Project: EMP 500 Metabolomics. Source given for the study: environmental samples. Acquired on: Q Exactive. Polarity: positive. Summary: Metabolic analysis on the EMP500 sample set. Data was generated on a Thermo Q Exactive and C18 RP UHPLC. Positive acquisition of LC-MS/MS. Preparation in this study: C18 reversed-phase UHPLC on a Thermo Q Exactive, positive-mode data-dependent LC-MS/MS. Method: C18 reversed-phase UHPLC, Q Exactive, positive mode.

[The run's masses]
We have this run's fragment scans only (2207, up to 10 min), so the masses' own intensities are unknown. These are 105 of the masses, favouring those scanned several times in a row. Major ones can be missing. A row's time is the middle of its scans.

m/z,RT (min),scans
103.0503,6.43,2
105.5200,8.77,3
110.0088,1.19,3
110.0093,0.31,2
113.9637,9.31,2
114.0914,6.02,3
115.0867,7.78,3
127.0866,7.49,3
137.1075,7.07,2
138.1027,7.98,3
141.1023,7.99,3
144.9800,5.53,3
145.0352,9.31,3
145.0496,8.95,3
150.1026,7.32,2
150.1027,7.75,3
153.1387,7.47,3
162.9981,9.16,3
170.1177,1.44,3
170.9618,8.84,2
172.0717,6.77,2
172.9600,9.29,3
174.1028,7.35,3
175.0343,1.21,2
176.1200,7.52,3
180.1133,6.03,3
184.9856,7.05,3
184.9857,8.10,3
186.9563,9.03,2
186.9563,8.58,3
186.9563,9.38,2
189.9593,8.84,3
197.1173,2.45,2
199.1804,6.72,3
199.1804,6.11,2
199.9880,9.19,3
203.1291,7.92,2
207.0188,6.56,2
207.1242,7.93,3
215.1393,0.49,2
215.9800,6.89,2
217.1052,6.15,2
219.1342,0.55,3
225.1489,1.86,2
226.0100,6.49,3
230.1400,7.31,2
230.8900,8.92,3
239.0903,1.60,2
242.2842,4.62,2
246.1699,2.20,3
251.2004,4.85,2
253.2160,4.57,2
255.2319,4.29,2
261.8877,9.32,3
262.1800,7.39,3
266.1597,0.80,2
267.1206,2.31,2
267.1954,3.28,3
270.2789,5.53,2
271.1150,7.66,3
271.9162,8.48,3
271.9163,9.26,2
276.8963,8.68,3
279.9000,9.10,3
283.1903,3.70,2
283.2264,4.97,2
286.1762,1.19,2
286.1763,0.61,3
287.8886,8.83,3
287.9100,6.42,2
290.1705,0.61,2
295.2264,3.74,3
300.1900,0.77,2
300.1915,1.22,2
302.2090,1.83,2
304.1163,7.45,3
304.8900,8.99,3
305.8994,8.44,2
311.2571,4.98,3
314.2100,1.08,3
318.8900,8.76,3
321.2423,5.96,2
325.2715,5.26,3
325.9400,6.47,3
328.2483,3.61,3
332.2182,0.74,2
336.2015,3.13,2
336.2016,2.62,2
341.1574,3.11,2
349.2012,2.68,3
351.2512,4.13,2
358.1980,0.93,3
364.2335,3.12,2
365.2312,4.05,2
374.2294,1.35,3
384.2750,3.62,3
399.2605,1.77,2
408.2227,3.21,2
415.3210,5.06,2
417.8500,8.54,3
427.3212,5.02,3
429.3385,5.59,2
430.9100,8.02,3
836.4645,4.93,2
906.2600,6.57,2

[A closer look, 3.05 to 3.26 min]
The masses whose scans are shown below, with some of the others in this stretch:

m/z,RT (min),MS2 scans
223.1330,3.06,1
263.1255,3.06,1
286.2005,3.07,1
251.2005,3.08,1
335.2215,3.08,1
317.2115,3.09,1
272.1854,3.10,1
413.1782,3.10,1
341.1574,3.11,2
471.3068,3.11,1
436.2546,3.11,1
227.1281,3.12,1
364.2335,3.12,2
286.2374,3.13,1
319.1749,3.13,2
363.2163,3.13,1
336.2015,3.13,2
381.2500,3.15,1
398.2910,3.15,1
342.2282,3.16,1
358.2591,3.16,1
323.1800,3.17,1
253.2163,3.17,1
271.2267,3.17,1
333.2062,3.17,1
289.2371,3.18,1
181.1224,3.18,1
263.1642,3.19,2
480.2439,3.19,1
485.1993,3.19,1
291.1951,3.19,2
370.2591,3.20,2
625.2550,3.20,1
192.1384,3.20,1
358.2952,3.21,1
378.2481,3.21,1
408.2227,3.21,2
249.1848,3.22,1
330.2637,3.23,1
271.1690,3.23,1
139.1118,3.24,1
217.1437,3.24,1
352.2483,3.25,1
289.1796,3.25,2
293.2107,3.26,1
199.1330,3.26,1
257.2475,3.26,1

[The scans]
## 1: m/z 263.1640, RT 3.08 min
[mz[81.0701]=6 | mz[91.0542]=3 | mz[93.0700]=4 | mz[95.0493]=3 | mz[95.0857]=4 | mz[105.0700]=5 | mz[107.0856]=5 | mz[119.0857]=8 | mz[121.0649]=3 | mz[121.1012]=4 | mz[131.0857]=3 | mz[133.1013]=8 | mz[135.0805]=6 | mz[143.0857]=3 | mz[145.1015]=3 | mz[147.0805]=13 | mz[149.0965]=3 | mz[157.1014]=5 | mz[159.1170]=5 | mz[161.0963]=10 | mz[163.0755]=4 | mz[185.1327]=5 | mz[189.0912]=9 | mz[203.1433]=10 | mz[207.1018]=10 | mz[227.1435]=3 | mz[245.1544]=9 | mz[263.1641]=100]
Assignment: Ion formula C16H23O3+; adduct and structure open. Confidence 1.00.
Peak assignments: 81.0701 = C6H9+; 91.0542 = C7H7+; 93.0700 = C7H9+; 95.0493 = C6H7O+; 95.0857 = C7H11+; 105.0700 = C8H9+; 107.0856 = C8H11+; 119.0857 = C9H11+; 121.0649 = C8H9O+; 131.0857 = C10H11+; 133.1013 = C10H13+; 135.0805 = C9H11O+; 143.0857 = C11H11+; 145.1015 = C11H13+; 147.0805 = C10H11O+; 149.0965 = C10H13O+; 157.1014 = C12H13+; 159.1170 = C12H15+; 161.0963 = C11H13O+; 163.0755 = C10H11O2+; 185.1327 = C14H17+ (C2H6O3 lost); 189.0912 = C12H13O2+ (C4H10O lost); 203.1433 = C14H19O+ (C2H4O2 lost); 207.1018 = C12H15O3+ (C4H8 lost); 227.1435 = C16H19O+ (2 H2O lost); 245.1544 = C16H21O2+ (H2O lost); 263.1641 = C16H23O3+ (precursor)

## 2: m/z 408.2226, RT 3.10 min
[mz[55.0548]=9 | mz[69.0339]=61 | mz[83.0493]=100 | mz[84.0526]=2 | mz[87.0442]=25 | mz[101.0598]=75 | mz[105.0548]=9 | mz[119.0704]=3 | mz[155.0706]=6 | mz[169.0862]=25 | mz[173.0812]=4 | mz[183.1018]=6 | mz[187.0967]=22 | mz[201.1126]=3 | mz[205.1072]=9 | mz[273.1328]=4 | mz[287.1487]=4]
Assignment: C18H34NO9+; most likely C18H30O9 as [M+NH4]+. No structure assigned. Confidence 0.97. Likely class: Carboxylic acids and derivatives.
Peak assignments: 55.0548 = C4H7+; 69.0339 = C4H5O+; 83.0493 = C5H7O+; 87.0442 = C4H7O2+; 101.0598 = C5H9O2+; 105.0548 = C4H9O3+; 155.0706 = C8H11O3+; 169.0862 = C9H13O3+; 173.0812 = C8H13O4+; 183.1018 = C10H15O3+; 187.0967 = C9H15O4+; 205.1072 = C9H17O5+; 287.1487 = C14H23O6+

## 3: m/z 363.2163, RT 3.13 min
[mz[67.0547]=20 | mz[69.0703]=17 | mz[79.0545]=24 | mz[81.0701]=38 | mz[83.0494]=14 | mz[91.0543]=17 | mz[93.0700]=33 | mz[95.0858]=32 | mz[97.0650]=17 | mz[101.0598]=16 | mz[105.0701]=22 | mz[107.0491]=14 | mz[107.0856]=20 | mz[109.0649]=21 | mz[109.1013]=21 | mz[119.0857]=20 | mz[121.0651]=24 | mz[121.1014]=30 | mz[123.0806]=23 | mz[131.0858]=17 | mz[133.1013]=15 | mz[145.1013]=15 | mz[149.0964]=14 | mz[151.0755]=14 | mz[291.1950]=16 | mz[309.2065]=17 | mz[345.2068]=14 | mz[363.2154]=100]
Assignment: C19H32NaO5+; most likely C19H32O5 as [M+Na]+. No structure assigned. This ion alone may not settle the call. Confidence 0.82.
Peak assignments: 67.0547 = C5H7+; 69.0703 = C5H9+; 79.0545 = C6H7+; 81.0701 = C6H9+; 83.0494 = C5H7O+; 91.0543 = C7H7+; 93.0700 = C7H9+; 95.0858 = C7H11+; 97.0650 = C6H9O+; 101.0598 = C5H9O2+; 105.0701 = C8H9+; 107.0491 = C7H7O+; 107.0856 = C8H11+; 109.0649 = C7H9O+; 109.1013 = C8H13+; 119.0857 = C9H11+; 121.0651 = C8H9O+; 123.0806 = C8H11O+; 131.0858 = C10H11+; 133.1013 = C10H13+; 145.1013 = C11H13+; 149.0964 = C10H13O+; 151.0755 = C9H11O2+; 309.2065 = C18H29O4+ (CH3NaO lost); 363.2154 = C19H32NaO5+ (precursor)

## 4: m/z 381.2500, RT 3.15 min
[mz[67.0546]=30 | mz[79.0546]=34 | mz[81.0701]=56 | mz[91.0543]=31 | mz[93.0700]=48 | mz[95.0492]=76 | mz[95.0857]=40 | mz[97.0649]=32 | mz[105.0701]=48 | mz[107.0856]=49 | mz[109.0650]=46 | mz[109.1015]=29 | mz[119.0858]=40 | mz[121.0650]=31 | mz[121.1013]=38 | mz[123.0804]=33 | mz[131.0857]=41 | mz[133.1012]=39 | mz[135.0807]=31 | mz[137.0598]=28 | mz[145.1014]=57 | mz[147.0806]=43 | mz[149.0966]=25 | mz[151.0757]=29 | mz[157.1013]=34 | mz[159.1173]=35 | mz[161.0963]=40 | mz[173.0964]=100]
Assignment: C19H33N4O4+; most likely C19H32N4O4 as [M+H]+. No structure assigned. This scan alone may not settle the call. Confidence 0.75.
Peak assignments: 67.0546 = C5H7+; 79.0546 = C6H7+; 81.0701 = C6H9+; 91.0543 = C7H7+; 93.0700 = C7H9+; 95.0492 = C6H7O+; 95.0857 = C7H11+; 97.0649 = C6H9O+; 105.0701 = C8H9+; 107.0856 = C8H11+; 109.0650 = C7H9O+; 109.1015 = C8H13+; 119.0858 = C9H11+; 121.0650 = C8H9O+; 123.0804 = C8H11O+; 131.0857 = C10H11+; 133.1012 = C10H13+; 135.0807 = C9H11O+; 137.0598 = C8H9O2+; 145.1014 = C11H13+; 147.0806 = C10H11O+; 149.0966 = C10H13O+; 151.0757 = C9H11O2+; 157.1013 = C12H13+; 159.1173 = C12H15+; 161.0963 = C11H13O+; 173.0964 = C12H13O+

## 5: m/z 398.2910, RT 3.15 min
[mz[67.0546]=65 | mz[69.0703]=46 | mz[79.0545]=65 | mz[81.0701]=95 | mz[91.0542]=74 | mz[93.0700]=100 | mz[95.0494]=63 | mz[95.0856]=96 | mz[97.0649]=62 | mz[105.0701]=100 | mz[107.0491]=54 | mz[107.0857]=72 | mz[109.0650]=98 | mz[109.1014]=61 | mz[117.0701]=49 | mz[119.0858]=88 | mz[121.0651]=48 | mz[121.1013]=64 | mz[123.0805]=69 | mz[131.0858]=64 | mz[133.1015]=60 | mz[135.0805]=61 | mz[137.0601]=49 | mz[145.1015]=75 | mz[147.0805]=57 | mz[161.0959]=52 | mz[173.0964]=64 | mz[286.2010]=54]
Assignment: Ion formula C22H40NO5+; adduct and structure open. Confidence 0.99.
Peak assignments: 67.0546 = C5H7+; 69.0703 = C5H9+; 79.0545 = C6H7+; 81.0701 = C6H9+; 91.0542 = C7H7+; 93.0700 = C7H9+; 95.0494 = C6H7O+; 95.0856 = C7H11+; 97.0649 = C6H9O+; 105.0701 = C8H9+; 107.0491 = C7H7O+; 107.0857 = C8H11+; 109.0650 = C7H9O+; 109.1014 = C8H13+; 117.0701 = C9H9+; 119.0858 = C9H11+; 121.0651 = C8H9O+; 123.0805 = C8H11O+; 131.0858 = C10H11+; 133.1015 = C10H13+; 135.0805 = C9H11O+; 137.0601 = C8H9O2+; 145.1015 = C11H13+; 147.0805 = C10H11O+; 161.0959 = C11H13O+; 173.0964 = C12H13O+; 286.2010 = C15H28NO4+

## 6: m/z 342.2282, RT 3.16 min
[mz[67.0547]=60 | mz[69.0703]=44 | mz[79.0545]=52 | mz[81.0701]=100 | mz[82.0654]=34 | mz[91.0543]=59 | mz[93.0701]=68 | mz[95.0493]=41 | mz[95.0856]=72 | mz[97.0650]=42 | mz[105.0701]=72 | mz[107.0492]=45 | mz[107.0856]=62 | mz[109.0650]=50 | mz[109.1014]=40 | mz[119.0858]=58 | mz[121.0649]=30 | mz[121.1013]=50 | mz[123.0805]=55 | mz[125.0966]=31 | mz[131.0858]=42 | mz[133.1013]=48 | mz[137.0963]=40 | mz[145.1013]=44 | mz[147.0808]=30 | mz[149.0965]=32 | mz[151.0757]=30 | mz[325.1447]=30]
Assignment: Ion formula C18H32NO5+; adduct and structure open. This scan alone may not settle the call. Confidence 0.98.
Peak assignments: 67.0547 = C5H7+; 69.0703 = C5H9+; 79.0545 = C6H7+; 81.0701 = C6H9+; 91.0543 = C7H7+; 93.0701 = C7H9+; 95.0493 = C6H7O+; 95.0856 = C7H11+; 97.0650 = C6H9O+; 105.0701 = C8H9+; 107.0492 = C7H7O+; 107.0856 = C8H11+; 109.0650 = C7H9O+; 109.1014 = C8H13+; 119.0858 = C9H11+; 121.0649 = C8H9O+; 123.0805 = C8H11O+; 125.0966 = C8H13O+; 131.0858 = C10H11+; 133.1013 = C10H13+; 137.0963 = C9H13O+; 145.1013 = C11H13+; 147.0808 = C10H11O+; 149.0965 = C10H13O+; 151.0757 = C9H11O2+

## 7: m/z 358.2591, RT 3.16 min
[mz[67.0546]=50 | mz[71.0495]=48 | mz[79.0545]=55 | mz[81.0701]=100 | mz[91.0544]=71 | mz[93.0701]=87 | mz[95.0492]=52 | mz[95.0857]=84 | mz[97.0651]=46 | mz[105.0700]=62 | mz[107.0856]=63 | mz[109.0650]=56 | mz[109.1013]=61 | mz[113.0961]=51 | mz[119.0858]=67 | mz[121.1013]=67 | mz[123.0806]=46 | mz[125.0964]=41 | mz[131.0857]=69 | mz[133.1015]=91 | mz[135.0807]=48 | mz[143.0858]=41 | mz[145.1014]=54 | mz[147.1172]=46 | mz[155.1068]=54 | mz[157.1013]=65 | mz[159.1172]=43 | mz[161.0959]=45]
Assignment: Elutes with scan 3, and the two masses fit one molecule, C19H32O5, as [M+Na]+ there and [M+NH4]+ here. That would make the ion C19H36NO5+.
Peak assignments: 67.0546 = C5H7+; 71.0495 = C4H7O+; 79.0545 = C6H7+; 81.0701 = C6H9+; 91.0544 = C7H7+; 93.0701 = C7H9+; 95.0492 = C6H7O+; 95.0857 = C7H11+; 97.0651 = C6H9O+; 105.0700 = C8H9+; 107.0856 = C8H11+; 109.0650 = C7H9O+; 109.1013 = C8H13+; 113.0961 = C7H13O+; 119.0858 = C9H11+; 123.0806 = C8H11O+; 125.0964 = C8H13O+; 131.0857 = C10H11+; 133.1015 = C10H13+; 135.0807 = C9H11O+; 143.0858 = C11H11+; 145.1014 = C11H13+; 147.1172 = C11H15+; 155.1068 = C9H15O2+; 157.1013 = C12H13+; 159.1172 = C12H15+; 161.0959 = C11H13O+

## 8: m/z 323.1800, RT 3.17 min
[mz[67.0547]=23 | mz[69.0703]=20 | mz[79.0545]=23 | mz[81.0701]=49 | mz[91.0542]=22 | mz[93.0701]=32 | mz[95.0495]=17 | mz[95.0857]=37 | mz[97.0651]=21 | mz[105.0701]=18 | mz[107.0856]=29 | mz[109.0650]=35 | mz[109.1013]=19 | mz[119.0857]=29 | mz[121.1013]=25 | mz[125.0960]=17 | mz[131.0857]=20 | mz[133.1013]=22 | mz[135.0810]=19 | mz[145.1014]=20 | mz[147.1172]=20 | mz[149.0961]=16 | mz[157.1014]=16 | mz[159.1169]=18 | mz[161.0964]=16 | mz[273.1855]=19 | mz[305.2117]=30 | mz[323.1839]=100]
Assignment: By mass alone: 159.1169 C12H15+, 157.1014 C12H13+, 147.1172 C11H15+, 145.1014 C11H13+, 135.0810 C9H11O+, 133.1013 C10H13+, 131.0857 C10H11+, 119.0857 C9H11+, 109.1013 C8H13+, 107.0856 C8H11+, 105.0701 C8H9+, 95.0857 C7H11+, 93.0701 C7H9+, 91.0542 C7H7+, 81.0701 C6H9+, 79.0545 C6H7+, 69.0703 C5H9+, 67.0547 C5H7+. Formula candidates: C13H27N2O7+ 0.12.

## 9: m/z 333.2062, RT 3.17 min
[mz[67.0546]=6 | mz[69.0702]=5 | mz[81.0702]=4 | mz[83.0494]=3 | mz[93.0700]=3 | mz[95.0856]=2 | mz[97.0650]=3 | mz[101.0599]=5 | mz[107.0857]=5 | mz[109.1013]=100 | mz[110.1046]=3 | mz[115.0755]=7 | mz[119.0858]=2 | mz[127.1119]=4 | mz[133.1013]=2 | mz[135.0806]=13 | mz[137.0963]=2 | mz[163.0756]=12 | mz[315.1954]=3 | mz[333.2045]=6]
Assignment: Ion formula C20H29O4+; adduct and structure open. Confidence 1.00. Likely class: Prenol lipids.
Peak assignments: 67.0546 = C5H7+; 69.0702 = C5H9+; 101.0599 = C5H9O2+; 107.0857 = C8H11+; 109.1013 = C8H13+; 115.0755 = C6H11O2+; 135.0806 = C9H11O+; 163.0756 = C10H11O2+; 333.2045 = C20H29O4+ (precursor)

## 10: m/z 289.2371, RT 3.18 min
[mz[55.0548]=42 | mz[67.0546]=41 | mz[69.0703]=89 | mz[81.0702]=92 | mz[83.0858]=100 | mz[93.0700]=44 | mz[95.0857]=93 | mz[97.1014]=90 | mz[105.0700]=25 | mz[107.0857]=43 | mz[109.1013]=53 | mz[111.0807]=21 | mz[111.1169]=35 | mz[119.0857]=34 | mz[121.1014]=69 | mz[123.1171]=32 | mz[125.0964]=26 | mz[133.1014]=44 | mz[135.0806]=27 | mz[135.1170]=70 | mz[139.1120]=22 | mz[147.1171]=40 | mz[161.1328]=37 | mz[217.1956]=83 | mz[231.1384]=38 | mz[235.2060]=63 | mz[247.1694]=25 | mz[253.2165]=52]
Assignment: C16H33O4+; most likely C16H32O4 as [M+H]+. No structure assigned. Confidence 0.99. Likely class: Fatty Acyls.
Ranked candidates for C16H32O4 [M+H]+: 10,16-dihydroxyhexadecanoic acid, O=C(O)CCCCCCCCC(O)CCCCCCO (0.13); 9,16-dihydroxy-palmitic acid, O=C(O)CCCCCCCC(O)CCCCCCCO (0.05); 11,16-dihydroxyhexadecanoic acid, O=C(O)CCCCCCCCCC(O)CCCCCO (0.03); none of these (0.79)
Peak assignments: 55.0548 = C4H7+; 67.0546 = C5H7+; 69.0703 = C5H9+; 81.0702 = C6H9+; 83.0858 = C6H11+; 93.0700 = C7H9+; 95.0857 = C7H11+; 97.1014 = C7H13+; 105.0700 = C8H9+; 107.0857 = C8H11+; 109.1013 = C8H13+; 111.0807 = C7H11O+; 111.1169 = C8H15+; 119.0857 = C9H11+; 123.1171 = C9H15+; 125.0964 = C8H13O+; 133.1014 = C10H13+; 135.0806 = C9H11O+; 135.1170 = C10H15+; 139.1120 = C9H15O+; 147.1171 = C11H15+; 217.1956 = C16H25+; 235.2060 = C16H27O+ (3 H2O lost); 253.2165 = C16H29O2+ (2 H2O lost)

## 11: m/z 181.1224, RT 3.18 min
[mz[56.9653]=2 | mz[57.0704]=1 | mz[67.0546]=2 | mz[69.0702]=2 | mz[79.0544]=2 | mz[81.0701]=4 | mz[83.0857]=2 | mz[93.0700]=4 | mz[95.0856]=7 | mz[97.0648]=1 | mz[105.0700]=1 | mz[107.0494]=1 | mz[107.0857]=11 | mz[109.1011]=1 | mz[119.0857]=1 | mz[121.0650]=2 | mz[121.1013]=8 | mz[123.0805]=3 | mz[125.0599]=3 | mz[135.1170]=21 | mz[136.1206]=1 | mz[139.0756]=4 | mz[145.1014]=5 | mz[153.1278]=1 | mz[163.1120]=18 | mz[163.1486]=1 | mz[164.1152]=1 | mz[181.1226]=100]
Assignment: [M+H]+, C11H16O2, CC1(C)CCCC2(C)OC(=O)C=C12, Dihydroactinidiolide [level 2].
Peak assignments: 57.0704 = C4H9+; 67.0546 = C5H7+; 69.0702 = C5H9+; 79.0544 = C6H7+; 81.0701 = C6H9+; 83.0857 = C6H11+ (C5H6O2 lost); 93.0700 = C7H9+ (C4H8O2 lost); 95.0856 = C7H11+ (C4H6O2 lost); 97.0648 = C6H9O+ (C5H8O lost); 105.0700 = C8H9+ (C3H8O2 lost); 107.0494 = C7H7O+ (C4H10O lost); 107.0857 = C8H11+ (C3H6O2 lost); 109.1011 = C8H13+ (C3H4O2 lost); 119.0857 = C9H11+ (C2H6O2 lost); 121.0650 = C8H9O+ (C3H8O lost); 123.0805 = C8H11O+ (C3H6O lost); 125.0599 = C7H9O2+ (C4H8 lost); 135.1170 = C10H15+ (CH2O2 lost); 139.0756 = C8H11O2+ (C3H6 lost); 145.1014 = C11H13+ (2 H2O lost); 153.1278 = C10H17O+ (CO lost); 163.1120 = C11H15O+ (H2O lost); 181.1226 = C11H17O2+ (precursor)

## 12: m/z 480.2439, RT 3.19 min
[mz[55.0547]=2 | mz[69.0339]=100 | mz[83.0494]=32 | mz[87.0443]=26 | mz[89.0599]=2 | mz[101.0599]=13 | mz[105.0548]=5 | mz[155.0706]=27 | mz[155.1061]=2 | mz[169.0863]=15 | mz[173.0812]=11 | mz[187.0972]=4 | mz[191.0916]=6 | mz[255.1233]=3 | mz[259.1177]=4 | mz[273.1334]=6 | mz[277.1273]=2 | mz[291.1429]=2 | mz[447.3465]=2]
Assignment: C21H38NO11+; most likely C21H34O11 as [M+NH4]+. No structure assigned. Confidence 0.99. Likely class: Carboxylic acids and derivatives.
Peak assignments: 69.0339 = C4H5O+; 83.0494 = C5H7O+; 87.0443 = C4H7O2+; 101.0599 = C5H9O2+; 105.0548 = C4H9O3+; 155.0706 = C8H11O3+; 169.0863 = C9H13O3+; 173.0812 = C8H13O4+; 191.0916 = C8H15O5+; 259.1177 = C12H19O6+; 273.1334 = C13H21O6+

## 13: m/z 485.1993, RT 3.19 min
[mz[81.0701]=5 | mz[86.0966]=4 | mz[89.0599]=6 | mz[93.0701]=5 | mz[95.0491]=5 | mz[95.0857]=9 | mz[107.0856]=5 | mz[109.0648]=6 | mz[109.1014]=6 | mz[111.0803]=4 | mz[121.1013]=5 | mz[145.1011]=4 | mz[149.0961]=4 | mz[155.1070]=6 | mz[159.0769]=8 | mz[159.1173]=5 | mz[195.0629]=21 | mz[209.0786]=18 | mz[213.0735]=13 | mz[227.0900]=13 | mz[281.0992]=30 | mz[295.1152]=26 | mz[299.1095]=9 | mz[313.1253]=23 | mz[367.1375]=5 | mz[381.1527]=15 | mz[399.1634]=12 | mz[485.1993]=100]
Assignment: Elutes with scan 12, and together they fit one molecule, C21H34O11, as [M+NH4]+ there and [M+Na]+ here. Without that clue: By mass alone: 159.1173 C12H15+, 145.1011 C11H13+, 109.1014 C8H13+, 107.0856 C8H11+, 95.0857 C7H11+, 93.0701 C7H9+, 89.0599 C4H9O2+, 86.0966 C5H12N+, 81.0701 C6H9+.

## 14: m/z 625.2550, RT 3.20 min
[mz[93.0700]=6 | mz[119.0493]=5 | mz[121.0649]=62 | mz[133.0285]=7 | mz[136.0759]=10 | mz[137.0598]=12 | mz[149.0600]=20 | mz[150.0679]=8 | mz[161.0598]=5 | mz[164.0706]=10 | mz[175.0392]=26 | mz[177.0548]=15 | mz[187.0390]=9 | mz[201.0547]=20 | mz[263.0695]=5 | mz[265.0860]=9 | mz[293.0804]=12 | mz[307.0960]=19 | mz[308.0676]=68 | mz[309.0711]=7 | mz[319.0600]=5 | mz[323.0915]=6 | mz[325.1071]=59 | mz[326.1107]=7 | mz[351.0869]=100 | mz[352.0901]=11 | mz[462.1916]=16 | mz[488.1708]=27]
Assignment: [M+H]+ of C36H36N2O8; probably Grossamide or its isomer, COc1cc(C2Oc3c(OC)cc(C=CC(=O)NCCc4ccc(O)cc4)cc3C2C(=O)NCCc2ccc(O)cc2)ccc1O or a near isomer. Confidence 0.84. Likely class: 2-arylbenzofuran flavonoids.
Ranked candidates for C36H36N2O8 [M+H]+: Grossamide or its isomer, COc1cc(C2Oc3c(OC)cc(C=CC(=O)NCCc4ccc(O)cc4)cc3C2C(=O)NCCc2ccc(O)cc2)ccc1O (0.36); COc1cc(C=C(C(=O)NCCc2ccc(O)cc2)C(=Cc2ccc(O)c(OC)c2)C(=O)NCCc2ccc(O)cc2)ccc1O (0.05); COc1cc(O)cc(C2Oc3c(OC)cc(C=CC(=O)NCCc4ccc(O)cc4)cc3C2C(=O)NCCc2ccc(O)cc2)c1 (0.03); none of these (0.56)
Peak assignments: 93.0700 = C7H9+; 119.0493 = C8H7O+; 121.0649 = C8H9O+; 133.0285 = C8H5O2+; 136.0759 = C8H10NO+; 137.0598 = C8H9O2+; 149.0600 = C9H9O2+; 161.0598 = C10H9O2+; 164.0706 = C9H10NO2+; 175.0392 = C10H7O3+; 177.0548 = C10H9O3+; 187.0390 = C11H7O3+; 201.0547 = C12H9O3+; 263.0695 = C17H11O3+; 265.0860 = C17H13O3+; 293.0804 = C18H13O4+; 307.0960 = C19H15O4+; 308.0676 = C18H12O5+•; 319.0600 = C19H11O5+; 323.0915 = C19H15O5+; 325.1071 = C19H17O5+; 351.0869 = C20H15O6+; 462.1916 = C27H28NO6+; 488.1708 = C28H26NO7+

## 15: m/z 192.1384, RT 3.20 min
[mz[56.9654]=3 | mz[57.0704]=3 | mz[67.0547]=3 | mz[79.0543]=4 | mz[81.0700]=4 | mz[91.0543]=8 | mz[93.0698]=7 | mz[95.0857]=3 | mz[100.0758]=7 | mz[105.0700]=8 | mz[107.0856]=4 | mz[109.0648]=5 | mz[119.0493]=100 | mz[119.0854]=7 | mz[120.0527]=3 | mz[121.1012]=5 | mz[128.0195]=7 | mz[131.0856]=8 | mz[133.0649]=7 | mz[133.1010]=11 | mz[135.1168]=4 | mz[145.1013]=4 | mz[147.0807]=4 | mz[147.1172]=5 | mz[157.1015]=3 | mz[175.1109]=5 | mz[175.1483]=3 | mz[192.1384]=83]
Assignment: Ion formula C12H18NO+; adduct and structure open. Confidence 1.00.
Peak assignments: 79.0543 = C6H7+; 81.0700 = C6H9+; 91.0543 = C7H7+; 93.0698 = C7H9+ (C5H9NO lost); 100.0758 = C5H10NO+ (C7H8 lost); 105.0700 = C8H9+ (C4H9NO lost); 109.0648 = C7H9O+ (C5H9N lost); 119.0493 = C8H7O+ (C4H11N lost); 119.0854 = C9H11+ (C3H7NO lost); 131.0856 = C10H11+ (C2H7NO lost); 133.0649 = C9H9O+ (C3H9N lost); 133.1010 = C10H13+ (C2H5NO lost); 135.1168 = C10H15+ (C2H3NO lost); 145.1013 = C11H13+ (CH5NO lost); 147.1172 = C11H15+ (CH3NO lost); 175.1109 = C12H15O+ (NH3 lost); 192.1384 = C12H18NO+ (precursor)

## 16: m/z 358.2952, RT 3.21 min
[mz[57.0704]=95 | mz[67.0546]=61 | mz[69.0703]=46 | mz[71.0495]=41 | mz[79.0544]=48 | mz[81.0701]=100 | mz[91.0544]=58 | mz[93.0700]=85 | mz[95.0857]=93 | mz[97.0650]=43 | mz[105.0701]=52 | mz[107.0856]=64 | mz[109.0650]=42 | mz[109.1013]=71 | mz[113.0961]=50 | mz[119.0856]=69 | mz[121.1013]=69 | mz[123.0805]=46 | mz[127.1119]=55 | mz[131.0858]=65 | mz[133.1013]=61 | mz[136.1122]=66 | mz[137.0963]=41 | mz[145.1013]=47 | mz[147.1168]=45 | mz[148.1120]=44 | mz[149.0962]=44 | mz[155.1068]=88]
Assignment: Best ion formula, uncertain: C20H40NO4+. Confidence 0.80.
Peak assignments: 57.0704 = C4H9+; 67.0546 = C5H7+; 69.0703 = C5H9+; 71.0495 = C4H7O+; 79.0544 = C6H7+; 81.0701 = C6H9+; 91.0544 = C7H7+; 93.0700 = C7H9+; 95.0857 = C7H11+; 97.0650 = C6H9O+; 105.0701 = C8H9+; 107.0856 = C8H11+; 109.0650 = C7H9O+; 109.1013 = C8H13+; 113.0961 = C7H13O+; 119.0856 = C9H11+; 123.0805 = C8H11O+; 127.1119 = C8H15O+; 131.0858 = C10H11+; 133.1013 = C10H13+; 136.1122 = C9H14N+; 137.0963 = C9H13O+; 145.1013 = C11H13+; 147.1168 = C11H15+; 148.1120 = C10H14N+; 149.0962 = C10H13O+; 155.1068 = C9H15O2+

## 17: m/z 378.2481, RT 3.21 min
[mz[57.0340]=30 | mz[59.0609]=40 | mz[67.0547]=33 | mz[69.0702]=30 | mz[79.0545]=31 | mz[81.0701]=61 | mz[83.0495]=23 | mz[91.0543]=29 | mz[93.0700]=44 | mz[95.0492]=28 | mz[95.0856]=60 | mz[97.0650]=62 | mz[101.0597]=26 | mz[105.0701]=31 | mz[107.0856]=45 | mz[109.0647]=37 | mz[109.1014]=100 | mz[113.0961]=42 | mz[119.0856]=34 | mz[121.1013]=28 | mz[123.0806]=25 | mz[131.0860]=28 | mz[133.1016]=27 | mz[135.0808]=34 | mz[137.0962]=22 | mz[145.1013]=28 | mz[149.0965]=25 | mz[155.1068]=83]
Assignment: Ion formula C18H36NO7+; adduct and structure open. This ion alone may not settle the call. Confidence 0.93.
Peak assignments: 57.0340 = C3H5O+; 67.0547 = C5H7+; 69.0702 = C5H9+; 79.0545 = C6H7+; 81.0701 = C6H9+; 83.0495 = C5H7O+; 91.0543 = C7H7+; 93.0700 = C7H9+; 95.0492 = C6H7O+; 95.0856 = C7H11+; 97.0650 = C6H9O+; 101.0597 = C5H9O2+; 105.0701 = C8H9+; 107.0856 = C8H11+; 109.0647 = C7H9O+; 109.1014 = C8H13+; 113.0961 = C7H13O+; 119.0856 = C9H11+; 123.0806 = C8H11O+; 131.0860 = C10H11+; 133.1016 = C10H13+; 135.0808 = C9H11O+; 137.0962 = C9H13O+; 145.1013 = C11H13+; 149.0965 = C10H13O+; 155.1068 = C9H15O2+

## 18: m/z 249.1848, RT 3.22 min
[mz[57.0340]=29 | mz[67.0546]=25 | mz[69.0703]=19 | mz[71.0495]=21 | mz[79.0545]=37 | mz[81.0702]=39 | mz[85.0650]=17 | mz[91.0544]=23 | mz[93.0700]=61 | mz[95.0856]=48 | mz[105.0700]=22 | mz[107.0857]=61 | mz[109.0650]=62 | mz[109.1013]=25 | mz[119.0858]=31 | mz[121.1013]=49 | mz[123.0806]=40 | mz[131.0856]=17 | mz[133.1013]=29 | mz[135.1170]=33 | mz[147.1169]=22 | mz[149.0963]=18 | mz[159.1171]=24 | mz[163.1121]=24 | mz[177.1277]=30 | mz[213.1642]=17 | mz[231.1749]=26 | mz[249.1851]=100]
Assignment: Ion formula C16H25O2+; adduct and structure open. Confidence 1.00.
Peak assignments: 57.0340 = C3H5O+; 67.0546 = C5H7+; 69.0703 = C5H9+; 71.0495 = C4H7O+; 79.0545 = C6H7+; 81.0702 = C6H9+; 85.0650 = C5H9O+; 91.0544 = C7H7+; 93.0700 = C7H9+; 95.0856 = C7H11+; 105.0700 = C8H9+; 107.0857 = C8H11+; 109.0650 = C7H9O+; 109.1013 = C8H13+; 119.0858 = C9H11+; 123.0806 = C8H11O+; 131.0856 = C10H11+; 133.1013 = C10H13+; 135.1170 = C10H15+; 147.1169 = C11H15+; 149.0963 = C10H13O+; 159.1171 = C12H15+ (C4H10O2 lost); 163.1121 = C11H15O+ (C5H10O lost); 177.1277 = C12H17O+ (C4H8O lost); 213.1642 = C16H21+ (2 H2O lost); 231.1749 = C16H23O+ (H2O lost); 249.1851 = C16H25O2+ (precursor)

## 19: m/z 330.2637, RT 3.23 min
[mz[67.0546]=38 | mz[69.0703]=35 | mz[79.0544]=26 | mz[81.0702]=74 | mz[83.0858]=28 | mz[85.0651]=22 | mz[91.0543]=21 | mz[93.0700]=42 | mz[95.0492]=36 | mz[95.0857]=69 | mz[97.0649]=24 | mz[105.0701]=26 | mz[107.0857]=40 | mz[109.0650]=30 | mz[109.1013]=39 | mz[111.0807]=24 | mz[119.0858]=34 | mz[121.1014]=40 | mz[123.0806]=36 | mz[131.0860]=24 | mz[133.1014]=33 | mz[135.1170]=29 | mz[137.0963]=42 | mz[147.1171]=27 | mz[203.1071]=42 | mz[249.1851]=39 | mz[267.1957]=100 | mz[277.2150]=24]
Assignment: C18H36NO4+; most likely C18H32O4 as [M+NH4]+. No structure assigned. Confidence 0.96.
Peak assignments: 67.0546 = C5H7+; 69.0703 = C5H9+; 79.0544 = C6H7+; 81.0702 = C6H9+; 83.0858 = C6H11+; 85.0651 = C5H9O+; 91.0543 = C7H7+; 93.0700 = C7H9+; 95.0492 = C6H7O+; 95.0857 = C7H11+; 97.0649 = C6H9O+; 105.0701 = C8H9+; 107.0857 = C8H11+; 109.0650 = C7H9O+; 109.1013 = C8H13+; 111.0807 = C7H11O+; 119.0858 = C9H11+; 123.0806 = C8H11O+; 131.0860 = C10H11+; 133.1014 = C10H13+; 135.1170 = C10H15+; 137.0963 = C9H13O+; 147.1171 = C11H15+; 249.1851 = C16H25O2+; 267.1957 = C16H27O3+; 277.2150 = C18H29O2+ (2 H2O + NH3 lost)

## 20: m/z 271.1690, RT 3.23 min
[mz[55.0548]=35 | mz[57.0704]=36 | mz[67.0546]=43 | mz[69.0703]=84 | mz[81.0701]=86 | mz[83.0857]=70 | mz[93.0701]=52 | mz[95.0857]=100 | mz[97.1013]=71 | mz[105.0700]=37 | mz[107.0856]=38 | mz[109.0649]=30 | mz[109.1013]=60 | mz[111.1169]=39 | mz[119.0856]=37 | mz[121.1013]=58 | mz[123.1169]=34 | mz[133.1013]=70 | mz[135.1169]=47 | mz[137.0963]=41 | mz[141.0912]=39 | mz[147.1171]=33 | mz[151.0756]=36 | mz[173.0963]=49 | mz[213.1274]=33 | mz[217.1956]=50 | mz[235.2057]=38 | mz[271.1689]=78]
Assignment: Ion formula C18H23O2+; adduct and structure open. Confidence 0.99.
Peak assignments: 55.0548 = C4H7+; 57.0704 = C4H9+; 67.0546 = C5H7+; 69.0703 = C5H9+; 81.0701 = C6H9+; 83.0857 = C6H11+; 93.0701 = C7H9+; 95.0857 = C7H11+; 97.1013 = C7H13+; 105.0700 = C8H9+; 107.0856 = C8H11+; 109.0649 = C7H9O+; 109.1013 = C8H13+; 111.1169 = C8H15+; 119.0856 = C9H11+; 123.1169 = C9H15+; 133.1013 = C10H13+; 135.1169 = C10H15+; 137.0963 = C9H13O+; 141.0912 = C8H13O2+; 147.1171 = C11H15+; 151.0756 = C9H11O2+; 173.0963 = C12H13O+ (C6H10O lost); 213.1274 = C15H17O+ (C3H6O lost); 271.1689 = C18H23O2+ (precursor)

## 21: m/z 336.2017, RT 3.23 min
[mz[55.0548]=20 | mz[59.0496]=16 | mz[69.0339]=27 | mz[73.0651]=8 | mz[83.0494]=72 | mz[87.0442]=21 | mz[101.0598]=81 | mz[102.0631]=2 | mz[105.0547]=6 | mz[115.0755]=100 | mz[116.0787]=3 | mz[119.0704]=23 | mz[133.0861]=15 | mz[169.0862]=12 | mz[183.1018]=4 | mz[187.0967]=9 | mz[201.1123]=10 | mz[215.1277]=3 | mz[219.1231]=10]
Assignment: C15H30NO7+; most likely C15H26O7 as [M+NH4]+. No structure assigned. Confidence 1.00.
Peak assignments: 55.0548 = C4H7+; 59.0496 = C3H7O+; 69.0339 = C4H5O+; 73.0651 = C4H9O+; 83.0494 = C5H7O+; 87.0442 = C4H7O2+; 101.0598 = C5H9O2+; 105.0547 = C4H9O3+; 115.0755 = C6H11O2+; 119.0704 = C5H11O3+; 133.0861 = C6H13O3+; 169.0862 = C9H13O3+; 187.0967 = C9H15O4+; 201.1123 = C10H17O4+; 219.1231 = C10H19O5+

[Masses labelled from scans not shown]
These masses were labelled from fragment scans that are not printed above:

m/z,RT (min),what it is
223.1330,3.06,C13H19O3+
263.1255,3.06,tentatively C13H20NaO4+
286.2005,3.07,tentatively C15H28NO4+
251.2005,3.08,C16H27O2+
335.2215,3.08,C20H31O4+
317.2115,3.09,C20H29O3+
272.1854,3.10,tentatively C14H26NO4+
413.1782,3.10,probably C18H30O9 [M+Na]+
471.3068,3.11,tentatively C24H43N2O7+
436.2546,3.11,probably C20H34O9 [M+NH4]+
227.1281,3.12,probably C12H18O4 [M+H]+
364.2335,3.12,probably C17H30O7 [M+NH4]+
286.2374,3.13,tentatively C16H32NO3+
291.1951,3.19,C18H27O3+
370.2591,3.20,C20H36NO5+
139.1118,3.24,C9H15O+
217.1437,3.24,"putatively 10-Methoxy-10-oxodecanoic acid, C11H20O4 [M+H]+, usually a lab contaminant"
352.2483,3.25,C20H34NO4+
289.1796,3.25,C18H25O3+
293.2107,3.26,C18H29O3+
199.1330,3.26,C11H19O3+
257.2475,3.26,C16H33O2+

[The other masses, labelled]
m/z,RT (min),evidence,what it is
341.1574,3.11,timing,probably [M+Na]+ of the molecule that gives 336.2015 (C15H26O7)
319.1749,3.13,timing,probably [M+H]+ of the molecule that gives 336.2015 (C15H26O7)
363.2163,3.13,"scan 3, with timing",probably [M+Na]+ of the molecule that gives 358.2591 (C19H32O5)
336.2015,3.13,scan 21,probably C15H26O7 [M+NH4]+
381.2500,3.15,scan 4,probably C19H32N4O4 [M+H]+
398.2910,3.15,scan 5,C22H40NO5+
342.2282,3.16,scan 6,probably C18H32NO5+
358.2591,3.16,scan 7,probably C19H32O5 [M+NH4]+
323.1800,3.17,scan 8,no label
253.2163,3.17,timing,probably [M+H-2H2O]+ of the molecule that gives 289.2371 (C16H32O4)
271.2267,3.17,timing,probably [M+H-H2O]+ of the molecule that gives 289.2371 (C16H32O4)
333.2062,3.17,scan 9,C20H29O4+
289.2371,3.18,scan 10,probably C16H32O4 [M+H]+
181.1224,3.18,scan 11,"putatively Dihydroactinidiolide, C11H16O2 [M+H]+"
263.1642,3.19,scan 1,C16H23O3+
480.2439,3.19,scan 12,probably C21H34O11 [M+NH4]+
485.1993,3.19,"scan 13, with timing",probably [M+Na]+ of the molecule that gives 480.2439 (C21H34O11)
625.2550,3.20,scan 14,"likely Grossamide or its isomer, C36H36N2O8 [M+H]+"
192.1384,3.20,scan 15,C12H18NO+
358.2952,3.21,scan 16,tentatively C20H40NO4+
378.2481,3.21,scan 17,probably C18H36NO7+
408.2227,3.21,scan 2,probably C18H30O9 [M+NH4]+
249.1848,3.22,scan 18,C16H25O2+
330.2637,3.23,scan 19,probably C18H32O4 [M+NH4]+
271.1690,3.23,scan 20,C18H23O2+

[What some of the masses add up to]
- At 3.13 min, 3 masses probably come from one molecule, C15H26O7: 336.2015 [M+NH4]+, 319.1749 [M+H]+ and 341.1574 [M+Na]+.
- At 3.16 min, 2 masses probably come from one molecule, C19H32O5: 358.2591 [M+NH4]+ and 363.2163 [M+Na]+.
- At 3.18 min, 3 masses probably come from one molecule, C16H32O4: 289.2371 [M+H]+, 271.2267 [M+H-H2O]+ and 253.2163 [M+H-2H2O]+.
- At 3.19 min, 2 masses probably come from one molecule, C21H34O11: 480.2439 [M+NH4]+ and 485.1993 [M+Na]+.